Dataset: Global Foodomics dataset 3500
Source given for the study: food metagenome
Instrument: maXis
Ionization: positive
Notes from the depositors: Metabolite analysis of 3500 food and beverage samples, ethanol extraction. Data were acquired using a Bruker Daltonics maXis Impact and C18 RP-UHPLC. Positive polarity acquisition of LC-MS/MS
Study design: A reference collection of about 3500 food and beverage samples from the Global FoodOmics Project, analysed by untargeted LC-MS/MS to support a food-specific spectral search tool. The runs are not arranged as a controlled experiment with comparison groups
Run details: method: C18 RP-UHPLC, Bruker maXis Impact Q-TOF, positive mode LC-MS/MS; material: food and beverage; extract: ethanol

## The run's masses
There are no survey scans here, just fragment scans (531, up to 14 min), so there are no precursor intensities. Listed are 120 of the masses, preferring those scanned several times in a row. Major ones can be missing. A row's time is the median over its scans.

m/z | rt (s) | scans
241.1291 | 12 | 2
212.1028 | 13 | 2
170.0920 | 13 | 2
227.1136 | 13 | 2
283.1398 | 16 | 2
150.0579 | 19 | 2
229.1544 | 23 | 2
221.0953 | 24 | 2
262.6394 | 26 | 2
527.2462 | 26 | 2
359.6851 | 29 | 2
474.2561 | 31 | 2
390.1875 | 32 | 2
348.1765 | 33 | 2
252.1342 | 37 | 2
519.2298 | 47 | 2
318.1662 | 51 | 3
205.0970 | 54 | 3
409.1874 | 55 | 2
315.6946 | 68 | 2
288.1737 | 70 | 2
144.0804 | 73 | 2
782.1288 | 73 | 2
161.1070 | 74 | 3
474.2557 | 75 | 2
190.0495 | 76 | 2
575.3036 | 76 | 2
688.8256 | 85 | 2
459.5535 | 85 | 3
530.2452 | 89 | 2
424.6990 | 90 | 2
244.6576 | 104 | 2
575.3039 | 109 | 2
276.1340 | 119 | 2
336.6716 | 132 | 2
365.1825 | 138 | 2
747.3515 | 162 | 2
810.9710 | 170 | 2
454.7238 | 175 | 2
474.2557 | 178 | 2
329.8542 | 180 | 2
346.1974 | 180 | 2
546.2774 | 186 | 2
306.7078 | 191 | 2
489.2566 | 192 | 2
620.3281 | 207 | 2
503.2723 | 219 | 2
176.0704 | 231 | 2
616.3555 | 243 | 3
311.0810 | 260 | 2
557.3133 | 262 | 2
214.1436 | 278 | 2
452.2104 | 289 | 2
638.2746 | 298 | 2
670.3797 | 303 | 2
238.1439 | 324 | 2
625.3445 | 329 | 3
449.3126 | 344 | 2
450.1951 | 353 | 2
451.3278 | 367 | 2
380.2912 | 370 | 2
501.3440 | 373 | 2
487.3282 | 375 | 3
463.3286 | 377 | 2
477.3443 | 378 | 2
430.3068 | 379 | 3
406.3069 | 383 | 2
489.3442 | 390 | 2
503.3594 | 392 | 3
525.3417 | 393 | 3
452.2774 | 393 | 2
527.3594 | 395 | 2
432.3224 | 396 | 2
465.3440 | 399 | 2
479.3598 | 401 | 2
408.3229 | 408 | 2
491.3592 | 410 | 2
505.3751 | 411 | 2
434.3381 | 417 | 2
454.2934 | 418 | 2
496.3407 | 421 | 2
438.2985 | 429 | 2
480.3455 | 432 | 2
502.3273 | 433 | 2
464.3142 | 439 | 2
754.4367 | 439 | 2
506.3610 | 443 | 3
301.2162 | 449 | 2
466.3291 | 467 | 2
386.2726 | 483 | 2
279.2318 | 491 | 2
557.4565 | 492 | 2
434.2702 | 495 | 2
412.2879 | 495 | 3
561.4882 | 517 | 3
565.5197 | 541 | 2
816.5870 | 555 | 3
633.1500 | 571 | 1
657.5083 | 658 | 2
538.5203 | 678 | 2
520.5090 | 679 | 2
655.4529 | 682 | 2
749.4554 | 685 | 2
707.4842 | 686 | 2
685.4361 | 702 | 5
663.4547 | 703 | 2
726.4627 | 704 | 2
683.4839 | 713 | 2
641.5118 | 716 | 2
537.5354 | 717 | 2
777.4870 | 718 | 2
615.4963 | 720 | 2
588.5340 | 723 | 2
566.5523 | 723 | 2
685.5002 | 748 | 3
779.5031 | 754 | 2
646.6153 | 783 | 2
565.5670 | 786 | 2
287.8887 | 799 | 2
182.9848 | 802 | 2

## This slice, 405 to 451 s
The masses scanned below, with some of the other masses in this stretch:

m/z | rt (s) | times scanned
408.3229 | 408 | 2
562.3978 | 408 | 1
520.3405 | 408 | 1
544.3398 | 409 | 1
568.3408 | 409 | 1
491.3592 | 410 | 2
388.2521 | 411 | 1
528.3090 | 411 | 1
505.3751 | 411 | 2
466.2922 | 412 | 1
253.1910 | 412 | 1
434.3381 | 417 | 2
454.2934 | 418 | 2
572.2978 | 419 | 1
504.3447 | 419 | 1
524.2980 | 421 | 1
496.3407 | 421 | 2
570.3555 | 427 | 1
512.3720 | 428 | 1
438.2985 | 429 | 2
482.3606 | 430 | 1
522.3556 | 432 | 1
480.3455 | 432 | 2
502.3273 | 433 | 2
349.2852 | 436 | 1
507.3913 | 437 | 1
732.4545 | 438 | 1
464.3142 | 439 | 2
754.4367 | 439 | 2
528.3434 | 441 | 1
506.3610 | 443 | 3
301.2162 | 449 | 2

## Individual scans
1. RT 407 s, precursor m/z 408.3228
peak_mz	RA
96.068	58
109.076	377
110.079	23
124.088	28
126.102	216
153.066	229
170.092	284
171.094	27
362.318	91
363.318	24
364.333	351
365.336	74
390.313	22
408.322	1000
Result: Likely formula C23H41N3O3 ([M+H]+, ion C23H42N3O3+). Likely class: Carboxylic acids and derivatives.
Chance of each structure for C23H41N3O3 [M+H]+: 0.22 CCCCCCCCCCCCCCCC(=O)NC(Cc1cncn1C)C(=O)O (in silico); 0.78 other
Fragment ions: 109.076 C6H9N2+; 124.088 C6H10N3+; 126.102 C6H12N3+; 153.066 C7H9N2O2+; 170.092 C7H12N3O2+; 364.333 C22H42N3O+ loss of CO2; 390.313 C23H40N3O2+ loss of H2O; 408.322 precursor

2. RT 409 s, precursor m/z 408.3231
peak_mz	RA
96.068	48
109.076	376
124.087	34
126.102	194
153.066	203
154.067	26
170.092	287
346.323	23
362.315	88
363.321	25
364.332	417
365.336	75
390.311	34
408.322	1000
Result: Likely formula C23H41N3O3 ([M+H]+, ion C23H42N3O3+). Likely class: Carboxylic acids and derivatives.
Chance of each structure for C23H41N3O3 [M+H]+: 0.22 CCCCCCCCCCCCCCCC(=O)NC(Cc1cncn1C)C(=O)O (in silico); 0.78 other
Fragment ions: 109.076 C6H9N2+; 124.087 C6H10N3+; 126.102 C6H12N3+; 153.066 C7H9N2O2+; 170.092 C7H12N3O2+; 346.323 C22H40N3+ loss of CH2O3; 362.315 C22H40N3O+ loss of CH2O2; 364.332 C22H42N3O+ loss of CO2; 390.311 C23H40N3O2+ loss of H2O; 408.322 precursor

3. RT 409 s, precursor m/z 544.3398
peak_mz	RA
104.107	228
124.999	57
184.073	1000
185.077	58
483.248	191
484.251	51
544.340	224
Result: Likely the lipid LPC 20:4 (C28H50NO7P, [M+H]+).
Fragment ions: 104.107 C5H14NO+; 124.999 C2H6O4P+; 184.073 C5H15NO4P+; 544.340 precursor

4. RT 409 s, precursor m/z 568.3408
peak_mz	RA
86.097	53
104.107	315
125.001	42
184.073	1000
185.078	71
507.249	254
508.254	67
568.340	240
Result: Likely the lipid LPC 22:6 (C30H50NO7P, [M+H]+).
Fragment ions: 86.097 C5H12N+; 104.107 C5H14NO+; 184.073 C5H15NO4P+; 568.340 precursor

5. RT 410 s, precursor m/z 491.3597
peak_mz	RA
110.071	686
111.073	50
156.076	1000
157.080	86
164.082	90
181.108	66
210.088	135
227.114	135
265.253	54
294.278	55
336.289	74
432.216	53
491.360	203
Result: A weak lead: FA 18:1 amide of carnosine, C27H46N4O4, [M+H]+.
Fragment ions: 110.071 C5H8N3+; 156.076 C6H10N3O2+; 164.082 C8H10N3O+; 181.108 C8H13N4O+; 210.088 C11H14O4+•; 227.114 C9H15N4O3+; 265.253 C18H33O+; 294.278 C19H36NO+ loss of C8H11N3O3; 336.289 C21H38NO2+ loss of C6H9N3O2; 491.360 precursor

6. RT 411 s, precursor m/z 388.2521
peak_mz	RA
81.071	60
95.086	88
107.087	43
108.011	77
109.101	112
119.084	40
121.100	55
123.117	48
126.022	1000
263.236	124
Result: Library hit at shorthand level: FA 18:2 amide of taurine | C20H37NO4S | [M+H]+. The chain is known only by its carbons and double bonds. Class: N-acyl amide.
Fragment ions: 95.086 C7H11+; 108.011 C2H6NO2S+; 109.101 C8H13+; 123.117 C9H15+; 126.022 C2H8NO3S+; 263.236 C18H31O+ loss of C2H7NO3S

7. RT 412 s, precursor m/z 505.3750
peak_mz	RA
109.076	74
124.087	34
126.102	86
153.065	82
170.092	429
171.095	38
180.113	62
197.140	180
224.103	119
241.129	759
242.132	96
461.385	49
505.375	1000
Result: Tentatively CCCCCCCCC=CCCCCCCCC(=O)NCCC(=O)NC(Cc1cncn1C)C(=O)O or a related isomer (C28H48N4O4, [M+H]+). Likely class: Carboxylic acids and derivatives.
Fragment ions: 109.076 C6H9N2+; 124.087 C6H10N3+; 126.102 C6H12N3+; 153.065 C7H9N2O2+; 170.092 C7H12N3O2+; 180.113 C9H14N3O+; 197.140 C9H17N4O+; 224.103 C10H14N3O3+; 241.129 C10H17N4O3+; 461.385 C27H49N4O2+ loss of CO2; 505.375 precursor

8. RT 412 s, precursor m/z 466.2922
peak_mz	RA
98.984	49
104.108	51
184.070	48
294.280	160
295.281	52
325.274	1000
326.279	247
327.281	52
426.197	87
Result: lysophosphatidylethanolamine; LPE 17:1; C22H44NO7P; [M+H]+.
Fragment ions: 98.984 H4O4P+; 294.280 C19H36NO+ loss of C3H9O6P; 325.274 C20H37O3+ loss of C2H8NO4P

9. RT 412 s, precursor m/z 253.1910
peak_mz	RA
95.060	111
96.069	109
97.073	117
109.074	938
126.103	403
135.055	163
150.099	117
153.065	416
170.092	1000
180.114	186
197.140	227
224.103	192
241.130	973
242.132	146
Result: Low-mass fragments fit 95.060 C5H7N2+.

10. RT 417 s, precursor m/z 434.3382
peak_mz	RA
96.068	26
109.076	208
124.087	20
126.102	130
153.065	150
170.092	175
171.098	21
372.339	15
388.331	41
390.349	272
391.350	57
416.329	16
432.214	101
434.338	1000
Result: Likely formula C25H43N3O3 ([M+H]+, ion C25H44N3O3+). Likely class: Carboxylic acids and derivatives.
Fragment ions: 109.076 C6H9N2+; 124.087 C6H10N3+; 126.102 C6H12N3+; 153.065 C7H9N2O2+; 170.092 C7H12N3O2+; 372.339 C24H42N3+ loss of CH2O3; 388.331 C24H42N3O+ loss of CH2O2; 390.349 C24H44N3O+ loss of CO2; 416.329 C25H42N3O2+ loss of H2O

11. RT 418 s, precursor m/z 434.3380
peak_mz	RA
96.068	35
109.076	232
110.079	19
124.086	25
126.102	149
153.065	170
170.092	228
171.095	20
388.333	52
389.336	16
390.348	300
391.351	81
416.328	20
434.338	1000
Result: Likely formula C25H43N3O3 ([M+H]+, ion C25H44N3O3+). Likely class: Carboxylic acids and derivatives.
Fragment ions: 109.076 C6H9N2+; 124.086 C6H10N3+; 126.102 C6H12N3+; 153.065 C7H9N2O2+; 170.092 C7H12N3O2+; 388.333 C24H42N3O+ loss of CH2O2; 390.348 C24H44N3O+ loss of CO2; 416.328 C25H42N3O2+ loss of H2O; 434.338 precursor

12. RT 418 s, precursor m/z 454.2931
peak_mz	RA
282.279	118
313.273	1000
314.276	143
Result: LPE 16:0, C21H44NO7P, [M+H]+; lysophosphatidylethanolamine by its class-specific fragments. The spectrum gives chain length, not branching or attachment site.
Fragment ions: 282.279 C18H36NO+ loss of C3H9O6P; 313.273 C19H37O3+ loss of C2H8NO4P

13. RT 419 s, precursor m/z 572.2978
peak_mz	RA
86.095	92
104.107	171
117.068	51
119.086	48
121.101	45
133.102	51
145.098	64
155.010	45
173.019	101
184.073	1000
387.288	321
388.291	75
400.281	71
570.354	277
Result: A weak lead: LPS 22:5, C28H46NO9P, [M+H]+.
Fragment ions: 104.107 C5H14NO+; 119.086 C9H11+; 121.101 C9H13+; 133.102 C10H13+; 155.010 C3H8O5P+; 184.073 C5H15NO4P+; 387.288 C25H39O3+ loss of C3H8NO6P

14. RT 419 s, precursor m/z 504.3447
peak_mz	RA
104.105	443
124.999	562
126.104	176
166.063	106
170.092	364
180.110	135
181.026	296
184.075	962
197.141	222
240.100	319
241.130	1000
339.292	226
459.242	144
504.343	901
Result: Tentative composition C26H51NO6P+.

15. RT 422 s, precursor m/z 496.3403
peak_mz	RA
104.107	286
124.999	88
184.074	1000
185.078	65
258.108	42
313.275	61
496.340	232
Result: Fragments are those of a lysophosphatidylcholine. Mass fits LPC 16:0, C24H50NO7P, as [M+H]+.
Fragment ions: 104.107 C5H14NO+; 124.999 C2H6O4P+; 184.074 C5H15NO4P+; 313.275 C19H37O3+ loss of C5H14NO4P; 496.340 precursor

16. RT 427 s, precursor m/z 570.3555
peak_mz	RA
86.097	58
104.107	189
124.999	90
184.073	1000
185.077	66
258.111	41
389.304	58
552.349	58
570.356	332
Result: Fragments are those of a lysophosphatidylcholine. Mass fits LPC 22:5, C30H52NO7P, as [M+H]+.
Fragment ions: 86.097 C5H12N+; 104.107 C5H14NO+; 124.999 C2H6O4P+; 184.073 C5H15NO4P+; 258.111 C8H21NO6P+; 389.304 C25H41O3+ loss of C5H12NO4P; 570.356 precursor

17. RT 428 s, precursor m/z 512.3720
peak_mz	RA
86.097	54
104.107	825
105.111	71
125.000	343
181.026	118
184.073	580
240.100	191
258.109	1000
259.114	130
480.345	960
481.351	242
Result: Likely formula C25H54NO7P ([M+H]+, ion C25H55NO7P+). Likely class: Glycerophospholipids.
Chance of each structure for C25H54NO7P [M+H]+: 0.23 1-O-(2-methoxyhexadecyl)-glycerol-3-phosphocholine, CCCCCCCCCCCCCCC(COCC(O)COP(=O)([O-])OCC[N+](C)(C)C)OC; 0.13 CCCCCCCCCCCCCCCC(OC)OCC(O)COP(=O)([O-])OCC[N+](C)(C)C (in silico); 0.64 other
Fragment ions: 86.097 C5H12N+; 104.107 C5H14NO+; 125.000 C2H6O4P+; 181.026 C5H10O5P+; 184.073 C5H15NO4P+; 240.100 C8H19NO5P+; 258.109 C8H21NO6P+; 480.345 C24H51NO6P+ loss of CH4O

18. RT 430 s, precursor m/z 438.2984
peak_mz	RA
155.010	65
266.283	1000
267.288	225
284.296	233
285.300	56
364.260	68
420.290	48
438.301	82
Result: [M+H]+ of LPE O-16:1, C21H44NO6P; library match, given at the level the spectrum supports. (ether lysophosphatidylethanolamine).
Fragment ions: 155.010 C3H8O5P+; 266.283 C18H36N+ loss of C3H9O6P; 284.296 C18H38NO+ loss of C3H7O5P; 364.260 C18H39NO4P+ loss of C3H6O2; 438.301 precursor

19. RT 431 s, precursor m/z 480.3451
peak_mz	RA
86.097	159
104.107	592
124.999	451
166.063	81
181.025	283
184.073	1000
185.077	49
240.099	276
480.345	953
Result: Ion formula C24H51NO6P+; adduct and structure open. Likely class: Glycerophospholipids.
Fragment ions: 86.097 C5H12N+; 104.107 C5H14NO+; 124.999 C2H6O4P+; 166.063 C5H13NO3P+; 181.025 C5H10O5P+; 184.073 C5H15NO4P+; 240.099 C8H19NO5P+; 480.345 precursor

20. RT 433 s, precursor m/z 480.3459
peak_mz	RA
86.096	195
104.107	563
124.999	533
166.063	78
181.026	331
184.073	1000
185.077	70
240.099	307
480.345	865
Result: Ion formula C24H51NO6P+; adduct and structure open. Likely class: Glycerophospholipids.
Fragment ions: 86.096 C5H12N+; 104.107 C5H14NO+; 124.999 C2H6O4P+; 166.063 C5H13NO3P+; 181.026 C5H10O5P+; 184.073 C5H15NO4P+; 240.099 C8H19NO5P+; 480.345 precursor

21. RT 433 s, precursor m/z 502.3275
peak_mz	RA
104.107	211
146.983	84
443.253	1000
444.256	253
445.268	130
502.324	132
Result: C24H50NO6P, [M+Na]+: LPC O-16:1 or an isomer (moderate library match). (ether lysophosphatidylcholine).
Fragment ions: 104.107 C5H14NO+; 443.253 C21H41NaO6P+ loss of C3H9N; 445.268 C21H43NaO6P+ loss of C3H7N; 502.324 precursor

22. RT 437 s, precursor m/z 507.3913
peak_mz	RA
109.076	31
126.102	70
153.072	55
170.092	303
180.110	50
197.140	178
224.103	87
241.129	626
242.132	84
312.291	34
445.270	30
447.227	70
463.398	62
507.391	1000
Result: Likely CCCCCCCCCCCCCCCCCC(=O)NCCC(=O)NC(Cc1cncn1C)C(=O)O or a close isomer (C28H50N4O4, [M+H]+). Likely class: Carboxylic acids and derivatives.
Fragment ions: 109.076 C6H9N2+; 126.102 C6H12N3+; 170.092 C7H12N3O2+; 197.140 C9H17N4O+; 224.103 C10H14N3O3+; 241.129 C10H17N4O3+; 312.291 C19H38NO2+ loss of C9H13N3O2; 463.398 C27H51N4O2+ loss of CO2; 507.391 precursor

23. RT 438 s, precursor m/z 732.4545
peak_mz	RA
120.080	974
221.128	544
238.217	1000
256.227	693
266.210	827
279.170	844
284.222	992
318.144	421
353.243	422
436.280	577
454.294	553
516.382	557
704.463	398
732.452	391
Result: Tentatively Serratiomycin, CCCCCCCC1CC(=O)NC(CC(C)C)C(=O)NC(CO)C(=O)NC(C(C)O)C(=O)NC(Cc2ccccc2)C(=O)NC(C(C)CC)C(=O)O1 or a related isomer (C38H61N5O9, [M+H]+).
Chance of each structure for C38H61N5O9 [M+H]+: 0.40 Serratiomycin, CCCCCCCC1CC(=O)NC(CC(C)C)C(=O)NC(CO)C(=O)NC(C(C)O)C(=O)NC(Cc2ccccc2)C(=O)NC(C(C)CC)C(=O)O1; 0.22 CCCCCCCC1CC(=O)NC(CC(C)C)C(=O)NC(CO)C(=O)NC(C(C)O)C(=O)NC(Cc2ccccc2)C(=O)NC(CC(C)C)C(=O)O1; 0.08 CCCCCCCC(O)CC(=O)N1C(=O)C(C(C)CC)NC(=O)C(Cc2ccccc2)NC(=O)C(C(C)O)NC(=O)C(CO)NC(=O)C1CC(C)C; 0.30 other
Fragment ions: 120.080 C8H10N+; 221.128 C12H17N2O2+; 238.217 C15H28NO+; 256.227 C15H30NO2+; 266.210 C16H28NO2+; 279.170 C15H23N2O3+; 284.222 C16H30NO3+; 318.144 C16H20N3O4+; 353.243 C19H33N2O4+; 436.280 C23H38N3O5+; 454.294 C28H40NO4+; 516.382 C35H50NO2+; 732.452 precursor

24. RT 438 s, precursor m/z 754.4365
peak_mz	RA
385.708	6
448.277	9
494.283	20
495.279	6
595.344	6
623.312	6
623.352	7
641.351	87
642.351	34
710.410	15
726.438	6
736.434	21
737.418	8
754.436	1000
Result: Appears at about the same time as scan 23, and together they fit one molecule, C38H61N5O9, as [M+H]+ there and [M+Na]+ here. That would make the ion C38H61N5NaO9+.
Chance of each structure for C38H61N5O9 [M+Na]+: 0.13 Serratiomycin, CCCCCCCC1CC(=O)NC(CC(C)C)C(=O)NC(CO)C(=O)NC(C(C)O)C(=O)NC(Cc2ccccc2)C(=O)NC(C(C)CC)C(=O)O1; 0.87 other
Fragment ions: 595.344 C31H48N4NaO6+ loss of C7H13NO3; 726.438 C37H61N5NaO8+ loss of CO; 754.436 precursor

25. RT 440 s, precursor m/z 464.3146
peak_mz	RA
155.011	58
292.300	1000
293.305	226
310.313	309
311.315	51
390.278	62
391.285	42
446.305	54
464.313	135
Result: Likely formula C23H46NO6P ([M+H]+, ion C23H47NO6P+). Likely class: Glycerophospholipids.
Chance of each structure for C23H46NO6P [M+H]+: 0.14 CCCCCC=CCC=CCCCCCCCCNCCOP(=O)(O)OCC(O)CO (in silico); 0.86 other
Fragment ions: 155.011 C3H8O5P+; 292.300 C20H38N+ loss of C3H9O6P; 390.278 C20H41NO4P+ loss of C3H6O2; 446.305 C23H45NO5P+ loss of H2O; 464.313 precursor

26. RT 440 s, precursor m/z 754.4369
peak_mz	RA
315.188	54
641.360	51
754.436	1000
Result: Comes out with scan 23, and together they fit one molecule, C38H61N5O9, as [M+H]+ there and [M+Na]+ here. That would make the ion C38H61N5NaO9+.

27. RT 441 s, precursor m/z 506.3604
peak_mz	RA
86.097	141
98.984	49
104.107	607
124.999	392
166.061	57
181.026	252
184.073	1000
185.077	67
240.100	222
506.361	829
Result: A weak lead: LPC O-18:2, C26H52NO6P, [M+H]+.
Fragment ions: 86.097 C5H12N+; 98.984 H4O4P+; 104.107 C5H14NO+; 124.999 C2H6O4P+; 181.026 C5H10O5P+; 184.073 C5H15NO4P+; 240.100 C8H19NO5P+; 506.361 precursor

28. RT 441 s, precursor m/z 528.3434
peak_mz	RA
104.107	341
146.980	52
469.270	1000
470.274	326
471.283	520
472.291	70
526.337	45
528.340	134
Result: Elutes with scan 27, and together they fit one molecule, C26H52NO6P, as [M+H]+ there and [M+Na]+ here. Likely the lipid LPC O-18:2 (C26H52NO6P, [M+Na]+).
Fragment ions: 104.107 C5H14NO+; 469.270 C23H43NaO6P+ loss of C3H9N; 471.283 C23H45NaO6P+ loss of C3H7N

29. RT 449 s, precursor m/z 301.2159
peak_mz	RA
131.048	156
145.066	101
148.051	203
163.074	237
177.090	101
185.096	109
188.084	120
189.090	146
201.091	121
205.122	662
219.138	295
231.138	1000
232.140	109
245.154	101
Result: Ion formula C20H29O2+; adduct and structure open.
Chance of each structure for C20H28O2 [M+H]+: 0.09 C=C(C)c1cc2c(c(OC)c1O)C1(C)CCCC(C)(C)C1C2; 0.03 COc1c(C(C)C)cc2c(c1O)C1=C(CC2)C(C)(C)CCC1 (in silico); 0.88 other
Fragment ions: 131.048 C9H7O+ loss of C11H22O; 148.051 C9H8O2+•; 177.090 C11H13O2+ loss of C9H16; 185.096 C13H13O+ loss of C7H16O; 188.084 C12H12O2+•; 189.090 C12H13O2+ loss of C8H16; 201.091 C13H13O2+ loss of C7H16; 205.122 C13H17O2+ loss of C7H12; 219.138 C14H19O2+ loss of C6H10; 231.138 C15H19O2+ loss of C5H10; 245.154 C16H21O2+ loss of C4H8

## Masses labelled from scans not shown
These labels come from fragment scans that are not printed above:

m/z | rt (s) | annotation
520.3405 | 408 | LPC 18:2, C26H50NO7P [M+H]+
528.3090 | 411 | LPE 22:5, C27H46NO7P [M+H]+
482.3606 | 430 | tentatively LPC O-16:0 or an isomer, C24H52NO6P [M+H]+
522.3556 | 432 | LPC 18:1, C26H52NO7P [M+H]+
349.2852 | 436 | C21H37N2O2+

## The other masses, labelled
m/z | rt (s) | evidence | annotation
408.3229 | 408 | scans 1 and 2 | probably C23H41N3O3 [M+H]+
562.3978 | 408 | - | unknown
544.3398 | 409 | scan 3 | likely LPC 20:4, C28H50NO7P [M+H]+
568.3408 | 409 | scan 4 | likely LPC 22:6, C30H50NO7P [M+H]+
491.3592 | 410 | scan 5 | tentatively FA 18:1 amide of carnosine, C27H46N4O4 [M+H]+
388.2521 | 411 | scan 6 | putatively FA 18:2 amide of taurine, C20H37NO4S [M+H]+
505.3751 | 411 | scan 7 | tentatively CCCCCCCCC=CCCCCCCCC(=O)NCCC(=O)NC(Cc1cncn1C)C(=O)O or an isomer, C28H48N4O4 [M+H]+
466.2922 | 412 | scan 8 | LPE 17:1, C22H44NO7P [M+H]+
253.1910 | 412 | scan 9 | unknown
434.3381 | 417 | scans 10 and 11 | probably C25H43N3O3 [M+H]+
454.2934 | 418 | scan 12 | LPE 16:0, C21H44NO7P [M+H]+
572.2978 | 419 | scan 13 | tentatively LPS 22:5, C28H46NO9P [M+H]+
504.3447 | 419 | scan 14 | tentatively C26H51NO6P+
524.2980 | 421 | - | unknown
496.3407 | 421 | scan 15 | LPC 16:0, C24H50NO7P [M+H]+
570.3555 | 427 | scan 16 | LPC 22:5, C30H52NO7P [M+H]+
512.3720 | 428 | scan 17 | probably C25H54NO7P [M+H]+
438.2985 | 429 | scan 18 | putatively LPE O-16:1, C21H44NO6P [M+H]+
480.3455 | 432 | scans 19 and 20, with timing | probably [M+H]+ of the molecule that gives 502.3273 (tentatively LPC O-16:1 or an isomer)
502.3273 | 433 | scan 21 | tentatively LPC O-16:1 or an isomer, C24H50NO6P [M+Na]+
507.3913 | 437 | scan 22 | likely CCCCCCCCCCCCCCCCCC(=O)NCCC(=O)NC(Cc1cncn1C)C(=O)O or an isomer, C28H50N4O4 [M+H]+
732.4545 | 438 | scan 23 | tentatively Serratiomycin or an isomer, C38H61N5O9 [M+H]+
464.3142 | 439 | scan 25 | probably C23H46NO6P [M+H]+
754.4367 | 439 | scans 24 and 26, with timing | probably [M+Na]+ of the molecule that gives 732.4545 (tentatively Serratiomycin or an isomer)
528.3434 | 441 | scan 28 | likely LPC O-18:2, C26H52NO6P [M+Na]+
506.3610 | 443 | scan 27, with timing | probably [M+H]+ of the molecule that gives 528.3434 (likely LPC O-18:2)
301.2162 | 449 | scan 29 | C20H29O2+

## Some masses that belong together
- At 433 s, 2 masses probably come from one molecule, tentatively LPC O-16:1 or an isomer (C24H50NO6P): 502.3273 [M+Na]+ and 480.3455 [M+H]+.
- At 438 s, 2 masses probably come from one molecule, tentatively Serratiomycin or an isomer (C38H61N5O9): 732.4545 [M+H]+ and 754.4367 [M+Na]+.
- At 441 s, 2 masses probably come from one molecule, likely LPC O-18:2 (C26H52NO6P): 528.3434 [M+Na]+ and 506.3610 [M+H]+.